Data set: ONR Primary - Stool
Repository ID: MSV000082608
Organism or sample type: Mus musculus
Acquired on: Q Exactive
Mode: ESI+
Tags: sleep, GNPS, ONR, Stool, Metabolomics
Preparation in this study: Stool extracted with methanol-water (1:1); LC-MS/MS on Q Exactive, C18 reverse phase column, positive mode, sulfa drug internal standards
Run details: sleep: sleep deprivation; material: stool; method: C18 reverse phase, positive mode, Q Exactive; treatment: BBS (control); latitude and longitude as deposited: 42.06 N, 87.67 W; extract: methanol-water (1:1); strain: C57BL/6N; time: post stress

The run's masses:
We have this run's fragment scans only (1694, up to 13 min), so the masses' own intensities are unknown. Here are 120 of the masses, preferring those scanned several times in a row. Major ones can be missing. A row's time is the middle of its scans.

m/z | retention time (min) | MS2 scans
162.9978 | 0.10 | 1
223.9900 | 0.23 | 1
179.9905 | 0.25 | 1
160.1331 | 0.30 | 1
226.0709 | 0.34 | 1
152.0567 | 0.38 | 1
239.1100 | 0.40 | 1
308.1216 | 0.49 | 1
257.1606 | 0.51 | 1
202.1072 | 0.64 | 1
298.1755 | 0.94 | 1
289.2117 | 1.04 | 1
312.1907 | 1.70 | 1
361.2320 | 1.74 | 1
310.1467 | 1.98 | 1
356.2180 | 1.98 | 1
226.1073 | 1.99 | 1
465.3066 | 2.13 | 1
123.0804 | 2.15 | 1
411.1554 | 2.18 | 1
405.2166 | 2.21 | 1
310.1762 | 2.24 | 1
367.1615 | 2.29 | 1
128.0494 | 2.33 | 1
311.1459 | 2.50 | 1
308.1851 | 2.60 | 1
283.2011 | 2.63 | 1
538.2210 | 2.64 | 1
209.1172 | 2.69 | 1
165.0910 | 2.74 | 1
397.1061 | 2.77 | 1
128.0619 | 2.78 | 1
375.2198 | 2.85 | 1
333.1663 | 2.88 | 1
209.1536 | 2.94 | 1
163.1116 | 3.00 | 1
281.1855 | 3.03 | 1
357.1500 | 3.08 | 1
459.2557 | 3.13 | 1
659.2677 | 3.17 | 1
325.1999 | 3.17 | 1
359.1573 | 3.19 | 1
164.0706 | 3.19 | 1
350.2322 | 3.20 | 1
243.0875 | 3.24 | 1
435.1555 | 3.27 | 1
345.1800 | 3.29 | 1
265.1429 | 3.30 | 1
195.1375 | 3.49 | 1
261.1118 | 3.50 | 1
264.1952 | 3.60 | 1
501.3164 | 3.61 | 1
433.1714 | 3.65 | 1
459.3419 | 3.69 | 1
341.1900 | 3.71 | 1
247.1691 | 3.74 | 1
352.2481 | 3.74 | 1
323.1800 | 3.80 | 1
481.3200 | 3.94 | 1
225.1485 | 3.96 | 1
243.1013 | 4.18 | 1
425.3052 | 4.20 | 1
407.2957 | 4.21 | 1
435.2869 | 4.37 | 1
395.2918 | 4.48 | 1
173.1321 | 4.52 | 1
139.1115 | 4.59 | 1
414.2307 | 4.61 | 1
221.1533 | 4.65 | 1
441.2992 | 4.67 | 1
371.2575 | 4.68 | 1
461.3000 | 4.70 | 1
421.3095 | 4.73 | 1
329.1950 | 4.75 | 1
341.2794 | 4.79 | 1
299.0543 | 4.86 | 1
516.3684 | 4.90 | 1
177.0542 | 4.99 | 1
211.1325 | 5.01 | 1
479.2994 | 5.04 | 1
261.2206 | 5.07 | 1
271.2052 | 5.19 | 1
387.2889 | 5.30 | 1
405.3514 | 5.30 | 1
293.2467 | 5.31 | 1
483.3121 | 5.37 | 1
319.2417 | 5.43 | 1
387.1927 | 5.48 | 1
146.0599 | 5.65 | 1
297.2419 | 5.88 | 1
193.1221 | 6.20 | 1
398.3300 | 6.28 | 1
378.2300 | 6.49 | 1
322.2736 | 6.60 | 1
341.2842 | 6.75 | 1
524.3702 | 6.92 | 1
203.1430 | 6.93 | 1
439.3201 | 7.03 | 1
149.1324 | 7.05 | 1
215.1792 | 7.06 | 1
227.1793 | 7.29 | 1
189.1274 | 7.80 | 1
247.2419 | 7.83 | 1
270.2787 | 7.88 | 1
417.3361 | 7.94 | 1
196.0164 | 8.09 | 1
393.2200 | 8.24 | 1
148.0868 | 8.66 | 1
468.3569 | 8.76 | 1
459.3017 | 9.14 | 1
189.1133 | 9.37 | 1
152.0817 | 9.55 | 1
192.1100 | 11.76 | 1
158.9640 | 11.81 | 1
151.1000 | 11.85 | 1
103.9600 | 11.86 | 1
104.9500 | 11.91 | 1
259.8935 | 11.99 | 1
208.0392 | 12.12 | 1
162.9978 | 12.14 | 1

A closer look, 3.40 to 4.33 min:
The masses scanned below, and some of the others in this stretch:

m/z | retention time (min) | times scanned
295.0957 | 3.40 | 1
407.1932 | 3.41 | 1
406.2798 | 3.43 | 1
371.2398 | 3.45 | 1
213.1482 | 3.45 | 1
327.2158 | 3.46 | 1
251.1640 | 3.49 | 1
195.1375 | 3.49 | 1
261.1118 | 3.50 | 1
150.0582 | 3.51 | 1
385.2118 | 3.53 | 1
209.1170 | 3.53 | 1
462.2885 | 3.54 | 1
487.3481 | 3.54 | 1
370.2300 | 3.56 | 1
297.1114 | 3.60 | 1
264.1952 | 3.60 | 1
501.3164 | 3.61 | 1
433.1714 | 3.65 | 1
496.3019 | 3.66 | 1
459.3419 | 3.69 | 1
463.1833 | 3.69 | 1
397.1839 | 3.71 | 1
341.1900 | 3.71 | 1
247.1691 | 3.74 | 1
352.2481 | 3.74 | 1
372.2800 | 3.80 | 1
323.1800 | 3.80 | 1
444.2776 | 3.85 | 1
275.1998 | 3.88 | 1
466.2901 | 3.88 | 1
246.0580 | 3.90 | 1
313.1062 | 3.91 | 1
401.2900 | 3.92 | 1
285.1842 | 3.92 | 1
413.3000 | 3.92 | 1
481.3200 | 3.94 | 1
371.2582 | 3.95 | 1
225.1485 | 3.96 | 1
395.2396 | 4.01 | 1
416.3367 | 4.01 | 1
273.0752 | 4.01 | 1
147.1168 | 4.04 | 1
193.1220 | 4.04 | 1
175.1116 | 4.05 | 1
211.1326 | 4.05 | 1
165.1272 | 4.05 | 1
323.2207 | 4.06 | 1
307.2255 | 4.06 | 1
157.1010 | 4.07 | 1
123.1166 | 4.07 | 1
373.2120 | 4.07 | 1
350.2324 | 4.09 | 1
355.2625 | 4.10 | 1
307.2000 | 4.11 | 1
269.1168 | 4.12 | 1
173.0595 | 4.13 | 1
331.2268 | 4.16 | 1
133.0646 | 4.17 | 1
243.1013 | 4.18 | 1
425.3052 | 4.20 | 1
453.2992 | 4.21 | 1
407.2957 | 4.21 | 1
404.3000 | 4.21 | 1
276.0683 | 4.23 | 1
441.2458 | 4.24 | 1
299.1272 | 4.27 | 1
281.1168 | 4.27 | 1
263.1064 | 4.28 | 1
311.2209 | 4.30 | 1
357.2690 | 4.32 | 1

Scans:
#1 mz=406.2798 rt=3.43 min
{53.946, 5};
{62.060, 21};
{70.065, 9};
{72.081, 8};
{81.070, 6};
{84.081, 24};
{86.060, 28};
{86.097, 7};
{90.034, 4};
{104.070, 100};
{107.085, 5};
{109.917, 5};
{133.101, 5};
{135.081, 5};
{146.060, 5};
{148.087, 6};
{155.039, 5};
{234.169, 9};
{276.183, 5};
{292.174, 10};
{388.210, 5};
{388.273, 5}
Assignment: Tentative composition C20H40NO7+. Another ion of the same compound would help confirm this.
Assigned peaks:
- m/z 81.070 C6H9+
- m/z 107.085 C8H11+
- m/z 133.101 C10H13+
- m/z 135.081 C9H11O+
- m/z 234.169 C11H24NO4+
- m/z 292.174 C13H26NO6+

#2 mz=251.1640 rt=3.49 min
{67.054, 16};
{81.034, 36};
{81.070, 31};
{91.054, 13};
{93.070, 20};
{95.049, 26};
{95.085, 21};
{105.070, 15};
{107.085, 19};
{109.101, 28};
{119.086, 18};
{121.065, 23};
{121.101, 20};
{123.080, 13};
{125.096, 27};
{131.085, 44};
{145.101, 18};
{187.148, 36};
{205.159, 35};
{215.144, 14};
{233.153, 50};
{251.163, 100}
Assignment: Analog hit: 12,15-dihydroxy-7-methyl-8-oxabicyclo[11.3.0]hexadeca-2,10-dien-9-one | CC1CCCC=CC2CC(O)CC2C(O)C=CC(=O)O1 | [M+H-H2O]+ | delta -12.0000 | -C. Ion formula C15H23O3+. Treat the relationship as a lead only.
Assigned peaks:
- m/z 67.054 C5H7+
- m/z 81.034 C5H5O+
- m/z 81.070 C6H9+
- m/z 91.054 C7H7+
- m/z 93.070 C7H9+
- m/z 95.049 C6H7O+
- m/z 95.085 C7H11+
- m/z 105.070 C8H9+
- m/z 107.085 C8H11+
- m/z 109.101 C8H13+
- m/z 119.086 C9H11+
- m/z 121.065 C8H9O+
- m/z 121.101 C9H13+
- m/z 123.080 C8H11O+
- m/z 131.085 C10H11+
- m/z 145.101 C11H13+
- m/z 187.148 C14H19+ (CH2O2 + H2O lost)
- m/z 205.159 C14H21O+ (CH2O2 lost)
- m/z 215.144 C15H19O+ (2 H2O lost)
- m/z 233.153 C15H21O2+ (H2O lost)
- m/z 251.163 precursor

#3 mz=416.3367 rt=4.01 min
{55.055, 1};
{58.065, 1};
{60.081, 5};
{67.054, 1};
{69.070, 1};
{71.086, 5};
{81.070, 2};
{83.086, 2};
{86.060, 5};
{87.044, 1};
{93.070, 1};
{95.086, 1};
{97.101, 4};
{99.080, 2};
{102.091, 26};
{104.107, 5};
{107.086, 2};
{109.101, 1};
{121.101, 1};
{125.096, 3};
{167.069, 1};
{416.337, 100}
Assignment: Tentative composition C23H46NO5+.
Assigned peaks:
- m/z 55.055 C4H7+
- m/z 58.065 C3H8N+
- m/z 60.081 C3H10N+
- m/z 67.054 C5H7+
- m/z 69.070 C5H9+
- m/z 71.086 C5H11+
- m/z 81.070 C6H9+
- m/z 83.086 C6H11+
- m/z 86.060 C4H8NO+
- m/z 87.044 C4H7O2+
- m/z 93.070 C7H9+
- m/z 95.086 C7H11+
- m/z 97.101 C7H13+
- m/z 99.080 C6H11O+
- m/z 102.091 C5H12NO+
- m/z 104.107 C5H14NO+
- m/z 107.086 C8H11+
- m/z 109.101 C8H13+
- m/z 121.101 C9H13+
- m/z 125.096 C8H13O+
- m/z 167.069 C9H11O3+
- m/z 416.337 precursor

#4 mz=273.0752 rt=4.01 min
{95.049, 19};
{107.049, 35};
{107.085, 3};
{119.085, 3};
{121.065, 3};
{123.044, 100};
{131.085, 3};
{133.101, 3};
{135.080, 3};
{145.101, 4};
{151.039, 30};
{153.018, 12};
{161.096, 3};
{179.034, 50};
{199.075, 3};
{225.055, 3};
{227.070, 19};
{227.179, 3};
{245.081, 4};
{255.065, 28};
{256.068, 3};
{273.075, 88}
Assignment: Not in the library, but it fragments like Dihydrodaidzein (O=C1c2ccc(O)cc2OCC1c1ccc(O)cc1) offset by +15.9949 = +O. Formula C15H12O5, [M+H]+. Probably an extra oxygen (hydroxylated or oxidized form); the site is not known. The scaffold is a hypothesis.
Assigned peaks:
- m/z 95.049 C6H7O+
- m/z 107.049 C7H7O+
- m/z 121.065 C8H9O+
- m/z 123.044 C7H7O2+
- m/z 151.039 C8H7O3+
- m/z 153.018 C7H5O4+
- m/z 179.034 C9H7O4+ (C6H6O lost)
- m/z 199.075 C13H11O2+ (C2H2O3 lost)
- m/z 227.070 C14H11O3+ (CH2O2 lost)
- m/z 245.081 C14H13O4+ (CO lost)
- m/z 255.065 C15H11O4+ (H2O lost)
- m/z 273.075 precursor

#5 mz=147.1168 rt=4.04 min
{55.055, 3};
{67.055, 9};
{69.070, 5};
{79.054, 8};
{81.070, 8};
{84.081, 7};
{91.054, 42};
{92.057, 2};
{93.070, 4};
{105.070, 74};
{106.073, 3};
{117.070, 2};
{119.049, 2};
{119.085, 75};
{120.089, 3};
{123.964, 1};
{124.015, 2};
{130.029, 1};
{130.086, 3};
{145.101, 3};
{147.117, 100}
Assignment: The ion is C11H15+.
Assigned peaks:
- m/z 55.055 C4H7+ (C7H8 lost)
- m/z 67.055 C5H7+ (C6H8 lost)
- m/z 69.070 C5H9+ (C6H6 lost)
- m/z 79.054 C6H7+ (C5H8 lost)
- m/z 81.070 C6H9+ (C5H6 lost)
- m/z 91.054 C7H7+ (C4H8 lost)
- m/z 93.070 C7H9+ (C4H6 lost)
- m/z 105.070 C8H9+ (C3H6 lost)
- m/z 119.085 C9H11+ (C2H4 lost)
- m/z 147.117 precursor

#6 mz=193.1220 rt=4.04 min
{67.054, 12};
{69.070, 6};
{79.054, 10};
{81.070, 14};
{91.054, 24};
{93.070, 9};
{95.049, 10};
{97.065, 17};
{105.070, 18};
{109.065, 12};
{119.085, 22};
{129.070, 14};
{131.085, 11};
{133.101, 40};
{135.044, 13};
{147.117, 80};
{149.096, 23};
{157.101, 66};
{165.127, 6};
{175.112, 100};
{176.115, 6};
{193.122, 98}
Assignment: The ion is C12H17O2+.
Assigned peaks:
- m/z 67.054 C5H7+
- m/z 69.070 C5H9+
- m/z 79.054 C6H7+
- m/z 81.070 C6H9+
- m/z 91.054 C7H7+
- m/z 93.070 C7H9+
- m/z 95.049 C6H7O+ (C6H10O lost)
- m/z 97.065 C6H9O+ (C6H8O lost)
- m/z 105.070 C8H9+ (C4H8O2 lost)
- m/z 109.065 C7H9O+ (C5H8O lost)
- m/z 119.085 C9H11+ (C3H6O2 lost)
- m/z 129.070 C10H9+
- m/z 131.085 C10H11+ (C2H6O2 lost)
- m/z 133.101 C10H13+ (C2H4O2 lost)
- m/z 135.044 C8H7O2+ (C4H10 lost)
- m/z 147.117 C11H15+ (CH2O2 lost)
- m/z 149.096 C10H13O+ (C2H4O lost)
- m/z 157.101 C12H13+ (2 H2O lost)
- m/z 165.127 C11H17O+ (CO lost)
- m/z 175.112 C12H15O+ (H2O lost)
- m/z 193.122 precursor

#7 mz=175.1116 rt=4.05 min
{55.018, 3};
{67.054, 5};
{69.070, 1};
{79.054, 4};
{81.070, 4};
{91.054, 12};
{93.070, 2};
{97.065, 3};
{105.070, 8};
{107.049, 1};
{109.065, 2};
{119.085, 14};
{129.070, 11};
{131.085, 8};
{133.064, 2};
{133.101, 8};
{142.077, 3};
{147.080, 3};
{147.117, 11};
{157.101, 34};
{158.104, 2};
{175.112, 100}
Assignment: The ion is C12H15O+. Possibly formed in the source.
Assigned peaks:
- m/z 55.018 C3H3O+
- m/z 67.054 C5H7+
- m/z 69.070 C5H9+
- m/z 79.054 C6H7+ (C6H8O lost)
- m/z 81.070 C6H9+ (C6H6O lost)
- m/z 91.054 C7H7+ (C5H8O lost)
- m/z 93.070 C7H9+ (C5H6O lost)
- m/z 97.065 C6H9O+ (C6H6 lost)
- m/z 105.070 C8H9+ (C4H6O lost)
- m/z 107.049 C7H7O+ (C5H8 lost)
- m/z 109.065 C7H9O+ (C5H6 lost)
- m/z 119.085 C9H11+ (C3H4O lost)
- m/z 129.070 C10H9+ (C2H6O lost)
- m/z 131.085 C10H11+ (C2H4O lost)
- m/z 133.064 C9H9O+ (C3H6 lost)
- m/z 133.101 C10H13+ (C2H2O lost)
- m/z 147.080 C10H11O+ (C2H4 lost)
- m/z 147.117 C11H15+ (CO lost)
- m/z 157.101 C12H13+ (H2O lost)
- m/z 175.112 precursor

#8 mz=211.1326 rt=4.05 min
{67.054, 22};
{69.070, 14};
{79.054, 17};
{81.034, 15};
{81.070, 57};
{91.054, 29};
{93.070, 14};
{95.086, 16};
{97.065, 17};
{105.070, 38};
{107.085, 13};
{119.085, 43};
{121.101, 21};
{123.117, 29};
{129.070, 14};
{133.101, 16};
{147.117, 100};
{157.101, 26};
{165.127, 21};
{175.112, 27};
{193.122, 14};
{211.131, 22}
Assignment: Tentatively the lipid FA 12:2;O2 (C12H20O4, [M+H-H2O]+).
Assigned peaks:
- m/z 67.054 C5H7+
- m/z 69.070 C5H9+
- m/z 79.054 C6H7+
- m/z 81.034 C5H5O+
- m/z 81.070 C6H9+
- m/z 91.054 C7H7+
- m/z 93.070 C7H9+
- m/z 95.086 C7H11+
- m/z 97.065 C6H9O+
- m/z 105.070 C8H9+
- m/z 107.085 C8H11+
- m/z 119.085 C9H11+ (C3H8O3 lost)
- m/z 121.101 C9H13+ (C3H6O3 lost)
- m/z 123.117 C9H15+ (C3H4O3 lost)
- m/z 129.070 C10H9+
- m/z 133.101 C10H13+ (C2H6O3 lost)
- m/z 147.117 C11H15+ (CH2O2 + H2O lost)
- m/z 157.101 C12H13+ (3 H2O lost)
- m/z 165.127 C11H17O+ (CH2O2 lost)
- m/z 175.112 C12H15O+ (2 H2O lost)
- m/z 193.122 C12H17O2+ (H2O lost)
- m/z 211.131 precursor

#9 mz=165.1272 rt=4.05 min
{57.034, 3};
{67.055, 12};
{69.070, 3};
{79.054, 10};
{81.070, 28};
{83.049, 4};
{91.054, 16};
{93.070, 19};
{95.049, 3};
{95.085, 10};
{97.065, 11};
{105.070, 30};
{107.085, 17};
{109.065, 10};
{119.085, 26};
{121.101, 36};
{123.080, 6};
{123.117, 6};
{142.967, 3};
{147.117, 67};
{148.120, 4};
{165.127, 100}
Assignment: The ion is C11H17O+. Likely class: Organooxygen compounds. Possibly formed in the source.
Assigned peaks:
- m/z 57.034 C3H5O+
- m/z 67.055 C5H7+ (C6H10O lost)
- m/z 69.070 C5H9+ (C6H8O lost)
- m/z 79.054 C6H7+ (C5H10O lost)
- m/z 81.070 C6H9+ (C5H8O lost)
- m/z 83.049 C5H7O+ (C6H10 lost)
- m/z 91.054 C7H7+ (C4H10O lost)
- m/z 93.070 C7H9+ (C4H8O lost)
- m/z 95.085 C7H11+ (C4H6O lost)
- m/z 97.065 C6H9O+ (C5H8 lost)
- m/z 105.070 C8H9+ (C3H8O lost)
- m/z 107.085 C8H11+ (C3H6O lost)
- m/z 109.065 C7H9O+ (C4H8 lost)
- m/z 119.085 C9H11+ (C2H6O lost)
- m/z 121.101 C9H13+ (C2H4O lost)
- m/z 123.080 C8H11O+ (C3H6 lost)
- m/z 123.117 C9H15+ (C2H2O lost)
- m/z 147.117 C11H15+ (H2O lost)
- m/z 165.127 precursor

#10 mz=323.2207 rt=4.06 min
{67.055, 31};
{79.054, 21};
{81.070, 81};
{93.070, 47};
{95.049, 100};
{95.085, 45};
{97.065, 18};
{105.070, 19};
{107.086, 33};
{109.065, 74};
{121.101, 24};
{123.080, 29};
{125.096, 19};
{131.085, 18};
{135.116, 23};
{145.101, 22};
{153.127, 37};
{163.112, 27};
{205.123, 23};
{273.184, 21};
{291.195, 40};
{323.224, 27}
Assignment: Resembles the [M+H-H2O]+ spectrum of FA 18:3;O2 (m/z 293.2111); the precursor differs by +CH2O. That gives C19H31O4+. Treat the relationship as a lead only.
Assigned peaks:
- m/z 67.055 C5H7+
- m/z 79.054 C6H7+
- m/z 81.070 C6H9+
- m/z 93.070 C7H9+
- m/z 95.049 C6H7O+
- m/z 95.085 C7H11+
- m/z 97.065 C6H9O+
- m/z 105.070 C8H9+
- m/z 107.086 C8H11+
- m/z 109.065 C7H9O+
- m/z 121.101 C9H13+
- m/z 123.080 C8H11O+
- m/z 125.096 C8H13O+
- m/z 131.085 C10H11+
- m/z 135.116 C10H15+
- m/z 145.101 C11H13+
- m/z 163.112 C11H15O+
- m/z 205.123 C13H17O2+
- m/z 323.224 precursor

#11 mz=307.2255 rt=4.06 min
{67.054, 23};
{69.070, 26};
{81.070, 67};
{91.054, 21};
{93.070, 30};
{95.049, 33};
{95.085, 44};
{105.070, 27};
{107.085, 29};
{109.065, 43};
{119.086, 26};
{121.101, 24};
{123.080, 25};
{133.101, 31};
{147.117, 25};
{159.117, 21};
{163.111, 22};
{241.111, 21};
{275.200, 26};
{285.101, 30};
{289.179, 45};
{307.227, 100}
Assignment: The ion is C19H31O3+.
Assigned peaks:
- m/z 67.054 C5H7+
- m/z 69.070 C5H9+
- m/z 81.070 C6H9+
- m/z 91.054 C7H7+
- m/z 93.070 C7H9+
- m/z 95.049 C6H7O+
- m/z 95.085 C7H11+
- m/z 105.070 C8H9+
- m/z 107.085 C8H11+
- m/z 109.065 C7H9O+
- m/z 119.086 C9H11+
- m/z 121.101 C9H13+
- m/z 123.080 C8H11O+
- m/z 133.101 C10H13+
- m/z 147.117 C11H15+
- m/z 159.117 C12H15+
- m/z 163.111 C11H15O+
- m/z 275.200 C18H27O2+ (CH4O lost)
- m/z 307.227 precursor

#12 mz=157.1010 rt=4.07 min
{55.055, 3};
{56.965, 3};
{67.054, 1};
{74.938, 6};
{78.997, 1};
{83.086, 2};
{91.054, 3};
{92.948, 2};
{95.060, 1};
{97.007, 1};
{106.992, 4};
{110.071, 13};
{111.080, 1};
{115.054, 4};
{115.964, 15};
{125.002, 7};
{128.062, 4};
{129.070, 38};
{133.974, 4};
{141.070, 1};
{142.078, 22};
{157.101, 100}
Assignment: The ion is C12H13+.
Assigned peaks:
- m/z 55.055 C4H7+
- m/z 91.054 C7H7+ (C5H6 lost)
- m/z 115.054 C9H7+ (C3H6 lost)
- m/z 128.062 C10H8+•
- m/z 129.070 C10H9+ (C2H4 lost)
- m/z 142.078 C11H10+•
- m/z 157.101 precursor

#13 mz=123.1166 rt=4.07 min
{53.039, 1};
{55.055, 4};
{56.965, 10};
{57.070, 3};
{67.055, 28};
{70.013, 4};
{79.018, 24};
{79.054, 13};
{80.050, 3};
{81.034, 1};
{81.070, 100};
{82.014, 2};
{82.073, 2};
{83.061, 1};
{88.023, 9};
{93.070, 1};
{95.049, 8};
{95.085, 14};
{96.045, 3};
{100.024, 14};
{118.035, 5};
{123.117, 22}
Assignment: The ion is C9H15+. Possibly formed in the source.
Assigned peaks:
- m/z 67.055 C5H7+ (C4H8 lost)
- m/z 79.054 C6H7+ (C3H8 lost)
- m/z 81.070 C6H9+ (C3H6 lost)
- m/z 95.085 C7H11+ (C2H4 lost)
- m/z 123.117 precursor

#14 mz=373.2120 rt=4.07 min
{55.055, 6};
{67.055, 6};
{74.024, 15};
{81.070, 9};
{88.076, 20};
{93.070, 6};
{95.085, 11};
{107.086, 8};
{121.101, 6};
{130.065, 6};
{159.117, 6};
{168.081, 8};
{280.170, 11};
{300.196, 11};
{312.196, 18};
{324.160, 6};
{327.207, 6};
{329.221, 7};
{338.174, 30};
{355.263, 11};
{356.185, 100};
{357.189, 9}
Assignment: C21H29N2O4+ fits the precursor's mass; [M+H]+ of C21H28N2O4. Structure not assigned.
Assigned peaks:
- m/z 55.055 C4H7+
- m/z 67.055 C5H7+
- m/z 74.024 C2H4NO2+
- m/z 81.070 C6H9+
- m/z 88.076 C4H10NO+
- m/z 93.070 C7H9+
- m/z 95.085 C7H11+
- m/z 107.086 C8H11+
- m/z 121.101 C9H13+
- m/z 130.065 C9H8N+
- m/z 159.117 C12H15+
- m/z 168.081 C12H10N+
- m/z 280.170 C19H22NO+ (C2H7NO3 lost)
- m/z 300.196 C19H26NO2+ (C2H3NO2 lost)
- m/z 312.196 C20H26NO2+ (CH3NO2 lost)
- m/z 324.160 C20H22NO3+
- m/z 327.207 C20H27N2O2+ (CH2O2 lost)
- m/z 329.221 C20H29N2O2+ (CO2 lost)
- m/z 338.174 C21H24NO3+ (H2O + NH3 lost)
- m/z 356.185 C21H26NO4+ (NH3 lost)

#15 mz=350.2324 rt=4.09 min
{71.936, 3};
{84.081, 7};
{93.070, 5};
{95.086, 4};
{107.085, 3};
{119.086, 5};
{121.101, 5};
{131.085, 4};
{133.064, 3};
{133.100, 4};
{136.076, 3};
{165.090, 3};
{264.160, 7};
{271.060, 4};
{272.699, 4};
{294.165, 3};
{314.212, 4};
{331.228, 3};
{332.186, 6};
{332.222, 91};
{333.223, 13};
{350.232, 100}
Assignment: The ion is C20H32NO4+.
Assigned peaks:
- m/z 84.081 C5H10N+
- m/z 93.070 C7H9+
- m/z 95.086 C7H11+
- m/z 119.086 C9H11+
- m/z 121.101 C9H13+
- m/z 131.085 C10H11+
- m/z 133.100 C10H13+
- m/z 264.160 C15H22NO3+ (C5H10O lost)
- m/z 314.212 C20H28NO2+ (2 H2O lost)
- m/z 332.222 C20H30NO3+ (H2O lost)
- m/z 350.232 precursor

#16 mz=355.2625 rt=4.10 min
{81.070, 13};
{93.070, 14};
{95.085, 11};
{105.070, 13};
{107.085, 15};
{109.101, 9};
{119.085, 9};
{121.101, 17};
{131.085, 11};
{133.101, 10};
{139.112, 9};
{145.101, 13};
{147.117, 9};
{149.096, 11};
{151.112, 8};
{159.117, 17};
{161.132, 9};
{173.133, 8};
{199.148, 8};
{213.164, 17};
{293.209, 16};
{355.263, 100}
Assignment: The ion is C24H35O2+.
Ranked candidates for C24H38O4 [M+H-2H2O]+:
- Apocholic acid, CC(CCC(=O)O)C1CCC2=C3CCC4CC(O)CCC4(C)C3CC(O)C21C, p=0.33
- CC(CCC(=O)O)C1CCC2C3C(O)CC4CCC=CC4(C)C3CC(O)C12C, p=0.11
- other, p=0.56
Assigned peaks:
- m/z 81.070 C6H9+
- m/z 93.070 C7H9+
- m/z 95.085 C7H11+
- m/z 105.070 C8H9+
- m/z 107.085 C8H11+
- m/z 109.101 C8H13+
- m/z 119.085 C9H11+
- m/z 121.101 C9H13+
- m/z 131.085 C10H11+
- m/z 133.101 C10H13+
- m/z 139.112 C9H15O+
- m/z 145.101 C11H13+
- m/z 147.117 C11H15+
- m/z 149.096 C10H13O+
- m/z 151.112 C10H15O+
- m/z 159.117 C12H15+
- m/z 161.132 C12H17+
- m/z 173.133 C13H17+
- m/z 199.148 C15H19+
- m/z 213.164 C16H21+
- m/z 355.263 precursor

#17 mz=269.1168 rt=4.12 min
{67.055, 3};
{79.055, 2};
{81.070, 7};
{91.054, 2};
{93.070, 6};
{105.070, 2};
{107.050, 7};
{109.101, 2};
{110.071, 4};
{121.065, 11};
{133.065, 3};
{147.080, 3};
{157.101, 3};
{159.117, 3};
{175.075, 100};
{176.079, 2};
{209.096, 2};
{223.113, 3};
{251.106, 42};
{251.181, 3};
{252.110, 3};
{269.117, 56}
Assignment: The ion is C17H17O3+.
Assigned peaks:
- m/z 81.070 C6H9+
- m/z 93.070 C7H9+
- m/z 107.050 C7H7O+
- m/z 121.065 C8H9O+
- m/z 175.075 C11H11O2+ (C6H6O lost)
- m/z 251.106 C17H15O2+ (H2O lost)
- m/z 269.117 precursor

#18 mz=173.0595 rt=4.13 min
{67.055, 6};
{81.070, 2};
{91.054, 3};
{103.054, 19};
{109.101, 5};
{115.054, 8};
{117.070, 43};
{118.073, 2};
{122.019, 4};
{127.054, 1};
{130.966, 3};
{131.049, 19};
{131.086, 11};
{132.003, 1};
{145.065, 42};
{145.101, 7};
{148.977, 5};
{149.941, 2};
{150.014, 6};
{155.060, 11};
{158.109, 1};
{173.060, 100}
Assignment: The ion is C11H9O2+.
Assigned peaks:
- m/z 91.054 C7H7+ (C4H2O2 lost)
- m/z 103.054 C8H7+ (C3H2O2 lost)
- m/z 115.054 C9H7+ (C2H2O2 lost)
- m/z 117.070 C9H9+ (C2O2 lost)
- m/z 131.049 C9H7O+ (C2H2O lost)
- m/z 145.065 C10H9O+ (CO lost)
- m/z 173.060 precursor

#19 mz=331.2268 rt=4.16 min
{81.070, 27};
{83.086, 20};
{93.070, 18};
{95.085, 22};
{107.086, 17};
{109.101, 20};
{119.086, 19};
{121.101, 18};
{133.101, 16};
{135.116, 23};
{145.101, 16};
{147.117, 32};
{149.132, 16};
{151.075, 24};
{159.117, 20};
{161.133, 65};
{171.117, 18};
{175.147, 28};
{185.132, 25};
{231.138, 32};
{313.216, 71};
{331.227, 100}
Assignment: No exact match. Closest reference: Androsterone, CC12CCC3C(CCC4CC(O)CCC43C)C1CCC2=O ([M+H-H2O]+ 273.2213), shifted by +58.0055 (+C2H2O2). Ion formula C21H31O3+. Treat the relationship as a lead only.
Assigned peaks:
- m/z 81.070 C6H9+
- m/z 83.086 C6H11+
- m/z 93.070 C7H9+
- m/z 95.085 C7H11+
- m/z 107.086 C8H11+
- m/z 109.101 C8H13+
- m/z 119.086 C9H11+
- m/z 121.101 C9H13+
- m/z 133.101 C10H13+
- m/z 135.116 C10H15+
- m/z 145.101 C11H13+
- m/z 147.117 C11H15+
- m/z 149.132 C11H17+
- m/z 151.075 C9H11O2+
- m/z 159.117 C12H15+
- m/z 161.133 C12H17+
- m/z 171.117 C13H15+
- m/z 175.147 C13H19+
- m/z 185.132 C14H17+
- m/z 231.138 C15H19O2+
- m/z 313.216 C21H29O2+ (H2O lost)
- m/z 331.227 precursor

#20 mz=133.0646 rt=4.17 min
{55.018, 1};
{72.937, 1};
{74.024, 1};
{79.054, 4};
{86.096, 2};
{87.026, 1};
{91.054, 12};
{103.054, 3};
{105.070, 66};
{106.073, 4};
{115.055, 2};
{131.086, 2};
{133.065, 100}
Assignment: The ion is C9H9O+.
Assigned peaks:
- m/z 79.054 C6H7+ (C3H2O lost)
- m/z 91.054 C7H7+ (C2H2O lost)
- m/z 103.054 C8H7+ (CH2O lost)
- m/z 105.070 C8H9+ (CO lost)
- m/z 133.065 precursor

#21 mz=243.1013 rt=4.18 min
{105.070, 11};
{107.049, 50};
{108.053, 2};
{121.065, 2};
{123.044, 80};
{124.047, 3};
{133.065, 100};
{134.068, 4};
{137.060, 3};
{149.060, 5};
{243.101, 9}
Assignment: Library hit: Equol; C15H14O3; [M+H]+; Oc1ccc(C2COc3cc(O)ccc3C2)cc1. Class: Phenylpropanoids and polyketides > Isoflavonoids.
Assigned peaks:
- m/z 105.070 C8H9+
- m/z 107.049 C7H7O+ hydroxybenzyl
- m/z 121.065 C8H9O+
- m/z 123.044 C7H7O2+
- m/z 133.065 C9H9O+
- m/z 137.060 C8H9O2+
- m/z 149.060 C9H9O2+ from *C1COc2cc(O)ccc2C1
- m/z 243.101 precursor

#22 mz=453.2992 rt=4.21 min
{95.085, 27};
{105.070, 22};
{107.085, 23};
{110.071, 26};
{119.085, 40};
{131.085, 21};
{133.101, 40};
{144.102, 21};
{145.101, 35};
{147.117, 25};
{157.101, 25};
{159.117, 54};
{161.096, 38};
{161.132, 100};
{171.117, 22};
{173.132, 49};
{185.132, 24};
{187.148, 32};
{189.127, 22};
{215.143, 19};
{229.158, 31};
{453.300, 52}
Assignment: The ion is C29H41O4+.
Assigned peaks:
- m/z 95.085 C7H11+
- m/z 105.070 C8H9+
- m/z 107.085 C8H11+
- m/z 119.085 C9H11+
- m/z 131.085 C10H11+
- m/z 133.101 C10H13+
- m/z 145.101 C11H13+
- m/z 147.117 C11H15+
- m/z 157.101 C12H13+
- m/z 159.117 C12H15+
- m/z 161.096 C11H13O+
- m/z 161.132 C12H17+
- m/z 171.117 C13H15+
- m/z 173.132 C13H17+
- m/z 185.132 C14H17+
- m/z 187.148 C14H19+
- m/z 189.127 C13H17O+
- m/z 215.143 C15H19O+
- m/z 229.158 C16H21O+
- m/z 453.300 precursor

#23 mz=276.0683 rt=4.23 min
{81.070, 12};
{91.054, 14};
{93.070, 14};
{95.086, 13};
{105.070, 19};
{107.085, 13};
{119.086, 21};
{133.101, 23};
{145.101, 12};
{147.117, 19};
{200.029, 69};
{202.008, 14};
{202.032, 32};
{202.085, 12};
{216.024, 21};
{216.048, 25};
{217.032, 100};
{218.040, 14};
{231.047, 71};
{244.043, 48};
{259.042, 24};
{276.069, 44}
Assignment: The ion is C14H14NO3S+.
Assigned peaks:
- m/z 81.070 C6H9+
- m/z 91.054 C7H7+
- m/z 93.070 C7H9+
- m/z 105.070 C8H9+
- m/z 107.085 C8H11+
- m/z 119.086 C9H11+
- m/z 145.101 C11H13+
- m/z 200.029 C12H8OS+•
- m/z 202.008 C11H6O2S+•
- m/z 202.032 C11H8NOS+ (C3H6O2 lost)
- m/z 216.024 C12H8O2S+•
- m/z 216.048 C12H10NOS+ (C2H4O2 lost)
- m/z 217.032 C12H9O2S+ (C2H5NO lost)
- m/z 218.040 C12H10O2S+•
- m/z 231.047 C13H11O2S+ (CH3NO lost)
- m/z 244.043 C13H10NO2S+ (CH4O lost)
- m/z 259.042 C14H11O3S+ (NH3 lost)
- m/z 276.069 precursor

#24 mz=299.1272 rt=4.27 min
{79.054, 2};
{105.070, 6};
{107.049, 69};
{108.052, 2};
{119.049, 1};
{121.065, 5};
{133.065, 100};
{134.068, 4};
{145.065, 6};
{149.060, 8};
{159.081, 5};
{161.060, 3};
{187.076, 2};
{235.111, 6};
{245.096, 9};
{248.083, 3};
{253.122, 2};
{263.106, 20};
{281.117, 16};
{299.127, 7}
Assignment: Enterolactone, C18H18O4, [M+H]+, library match (level 2). SMILES O=C1OCC(Cc2cccc(O)c2)C1Cc1cccc(O)c1. Belongs to Lignans, neolignans and related compounds / Furanoid lignans.
Assigned peaks:
- m/z 79.054 C6H7+
- m/z 105.070 C8H9+
- m/z 107.049 C7H7O+ from *Cc1cccc(O)c1
- m/z 119.049 C8H7O+
- m/z 121.065 C8H9O+
- m/z 133.065 C9H9O+
- m/z 145.065 C10H9O+
- m/z 149.060 C9H9O2+
- m/z 159.081 C11H11O+
- m/z 161.060 C10H9O2+
- m/z 187.076 C12H11O2+
- m/z 235.111 C17H15O+ (CH2O2 + H2O lost)
- m/z 245.096 C18H13O+ (3 H2O lost)
- m/z 253.122 C17H17O2+ (CH2O2 lost)
- m/z 263.106 C18H15O2+ (2 H2O lost)
- m/z 281.117 C18H17O3+ (H2O lost)
- m/z 299.127 precursor

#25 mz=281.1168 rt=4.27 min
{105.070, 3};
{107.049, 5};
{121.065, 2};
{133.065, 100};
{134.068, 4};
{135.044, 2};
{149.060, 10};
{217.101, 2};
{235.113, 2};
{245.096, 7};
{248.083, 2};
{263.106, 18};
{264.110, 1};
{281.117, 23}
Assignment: Comes out with scan 24, and the two masses fit one molecule, C18H18O4, as [M+H]+ there and [M+H-H2O]+ here. That would make the ion C18H17O3+.
Assigned peaks:
- m/z 107.049 C7H7O+
- m/z 133.065 C9H9O+
- m/z 149.060 C9H9O2+
- m/z 245.096 C18H13O+ (2 H2O lost)
- m/z 263.106 C18H15O2+ (H2O lost)
- m/z 281.117 precursor

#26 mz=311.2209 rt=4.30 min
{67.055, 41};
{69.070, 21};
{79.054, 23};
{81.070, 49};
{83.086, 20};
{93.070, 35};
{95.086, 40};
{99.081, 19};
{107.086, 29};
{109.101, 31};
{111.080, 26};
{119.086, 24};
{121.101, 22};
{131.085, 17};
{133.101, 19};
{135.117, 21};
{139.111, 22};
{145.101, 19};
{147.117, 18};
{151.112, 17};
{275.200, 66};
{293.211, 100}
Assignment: The ion is C18H31O4+.
Assigned peaks:
- m/z 67.055 C5H7+
- m/z 69.070 C5H9+
- m/z 79.054 C6H7+
- m/z 81.070 C6H9+
- m/z 83.086 C6H11+
- m/z 93.070 C7H9+
- m/z 95.086 C7H11+
- m/z 99.081 C6H11O+
- m/z 107.086 C8H11+
- m/z 109.101 C8H13+
- m/z 111.080 C7H11O+
- m/z 119.086 C9H11+
- m/z 121.101 C9H13+
- m/z 131.085 C10H11+
- m/z 133.101 C10H13+
- m/z 135.117 C10H15+
- m/z 139.111 C9H15O+
- m/z 145.101 C11H13+
- m/z 147.117 C11H15+
- m/z 151.112 C10H15O+
- m/z 275.200 C18H27O2+ (2 H2O lost)
- m/z 293.211 C18H29O3+ (H2O lost)

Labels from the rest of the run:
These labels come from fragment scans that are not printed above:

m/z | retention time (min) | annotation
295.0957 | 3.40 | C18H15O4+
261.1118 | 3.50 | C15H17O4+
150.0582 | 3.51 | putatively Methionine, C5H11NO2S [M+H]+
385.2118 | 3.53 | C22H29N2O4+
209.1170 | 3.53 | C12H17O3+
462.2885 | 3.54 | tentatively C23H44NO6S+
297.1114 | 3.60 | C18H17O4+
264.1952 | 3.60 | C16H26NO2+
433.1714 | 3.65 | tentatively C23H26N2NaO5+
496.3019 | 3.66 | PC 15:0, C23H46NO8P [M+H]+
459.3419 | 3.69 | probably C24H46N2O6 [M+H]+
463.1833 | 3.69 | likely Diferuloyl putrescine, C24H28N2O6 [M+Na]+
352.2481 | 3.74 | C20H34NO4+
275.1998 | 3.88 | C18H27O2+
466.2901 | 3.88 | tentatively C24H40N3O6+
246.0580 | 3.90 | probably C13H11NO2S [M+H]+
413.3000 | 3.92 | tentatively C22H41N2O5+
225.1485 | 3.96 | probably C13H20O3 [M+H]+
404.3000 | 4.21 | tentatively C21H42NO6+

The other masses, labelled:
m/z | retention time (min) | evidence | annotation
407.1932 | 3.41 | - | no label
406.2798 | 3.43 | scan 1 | tentatively C20H40NO7+
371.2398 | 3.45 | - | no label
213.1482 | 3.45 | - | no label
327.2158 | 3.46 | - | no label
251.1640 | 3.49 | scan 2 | C15H23O3+
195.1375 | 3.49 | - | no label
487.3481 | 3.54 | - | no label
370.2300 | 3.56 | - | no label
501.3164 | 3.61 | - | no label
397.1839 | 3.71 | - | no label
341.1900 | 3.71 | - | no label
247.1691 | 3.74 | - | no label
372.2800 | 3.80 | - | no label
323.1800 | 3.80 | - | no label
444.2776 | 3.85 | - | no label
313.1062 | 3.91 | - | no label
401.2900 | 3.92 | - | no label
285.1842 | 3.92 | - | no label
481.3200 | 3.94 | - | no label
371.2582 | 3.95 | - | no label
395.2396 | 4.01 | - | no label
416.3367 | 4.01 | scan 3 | tentatively C23H46NO5+
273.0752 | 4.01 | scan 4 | probably C15H12O5 [M+H]+
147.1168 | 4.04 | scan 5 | C11H15+
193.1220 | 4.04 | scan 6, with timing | probably [M+H-2H2O]+ of the molecule that gives 211.1326 (tentatively FA 12:2;O2)
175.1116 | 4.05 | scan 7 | C12H15O+
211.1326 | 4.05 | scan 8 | tentatively FA 12:2;O2, C12H20O4 [M+H-H2O]+
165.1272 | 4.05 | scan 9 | C11H17O+
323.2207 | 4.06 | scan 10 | C19H31O4+
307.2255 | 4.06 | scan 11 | C19H31O3+
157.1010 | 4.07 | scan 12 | C12H13+
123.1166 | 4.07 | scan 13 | C9H15+
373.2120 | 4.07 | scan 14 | probably C21H28N2O4 [M+H]+
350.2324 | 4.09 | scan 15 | C20H32NO4+
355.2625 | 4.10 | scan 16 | C24H35O2+
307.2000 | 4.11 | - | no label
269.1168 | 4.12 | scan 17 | C17H17O3+
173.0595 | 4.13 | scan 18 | C11H9O2+
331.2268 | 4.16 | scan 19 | C21H31O3+
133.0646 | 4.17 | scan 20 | C9H9O+
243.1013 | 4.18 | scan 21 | putatively Equol, C15H14O3 [M+H]+
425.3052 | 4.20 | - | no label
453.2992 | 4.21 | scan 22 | C29H41O4+
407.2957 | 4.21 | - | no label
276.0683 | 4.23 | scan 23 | C14H14NO3S+
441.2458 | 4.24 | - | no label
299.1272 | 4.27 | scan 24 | putatively Enterolactone, C18H18O4 [M+H]+
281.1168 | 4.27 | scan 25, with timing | probably [M+H-H2O]+ of the molecule that gives 299.1272 (putatively Enterolactone)
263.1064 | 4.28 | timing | probably [M+H-2H2O]+ of the molecule that gives 299.1272 (putatively Enterolactone)
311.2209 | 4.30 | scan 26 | C18H31O4+
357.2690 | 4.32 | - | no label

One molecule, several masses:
- At 4.05 min, 2 masses probably come from one molecule, tentatively FA 12:2;O2 (C12H20O4): 211.1326 [M+H-H2O]+ and 193.1220 [M+H-2H2O]+.
- At 4.27 min, 3 masses probably come from one molecule, putatively Enterolactone (C18H18O4): 299.1272 [M+H]+, 281.1168 [M+H-H2O]+ and 263.1064 [M+H-2H2O]+.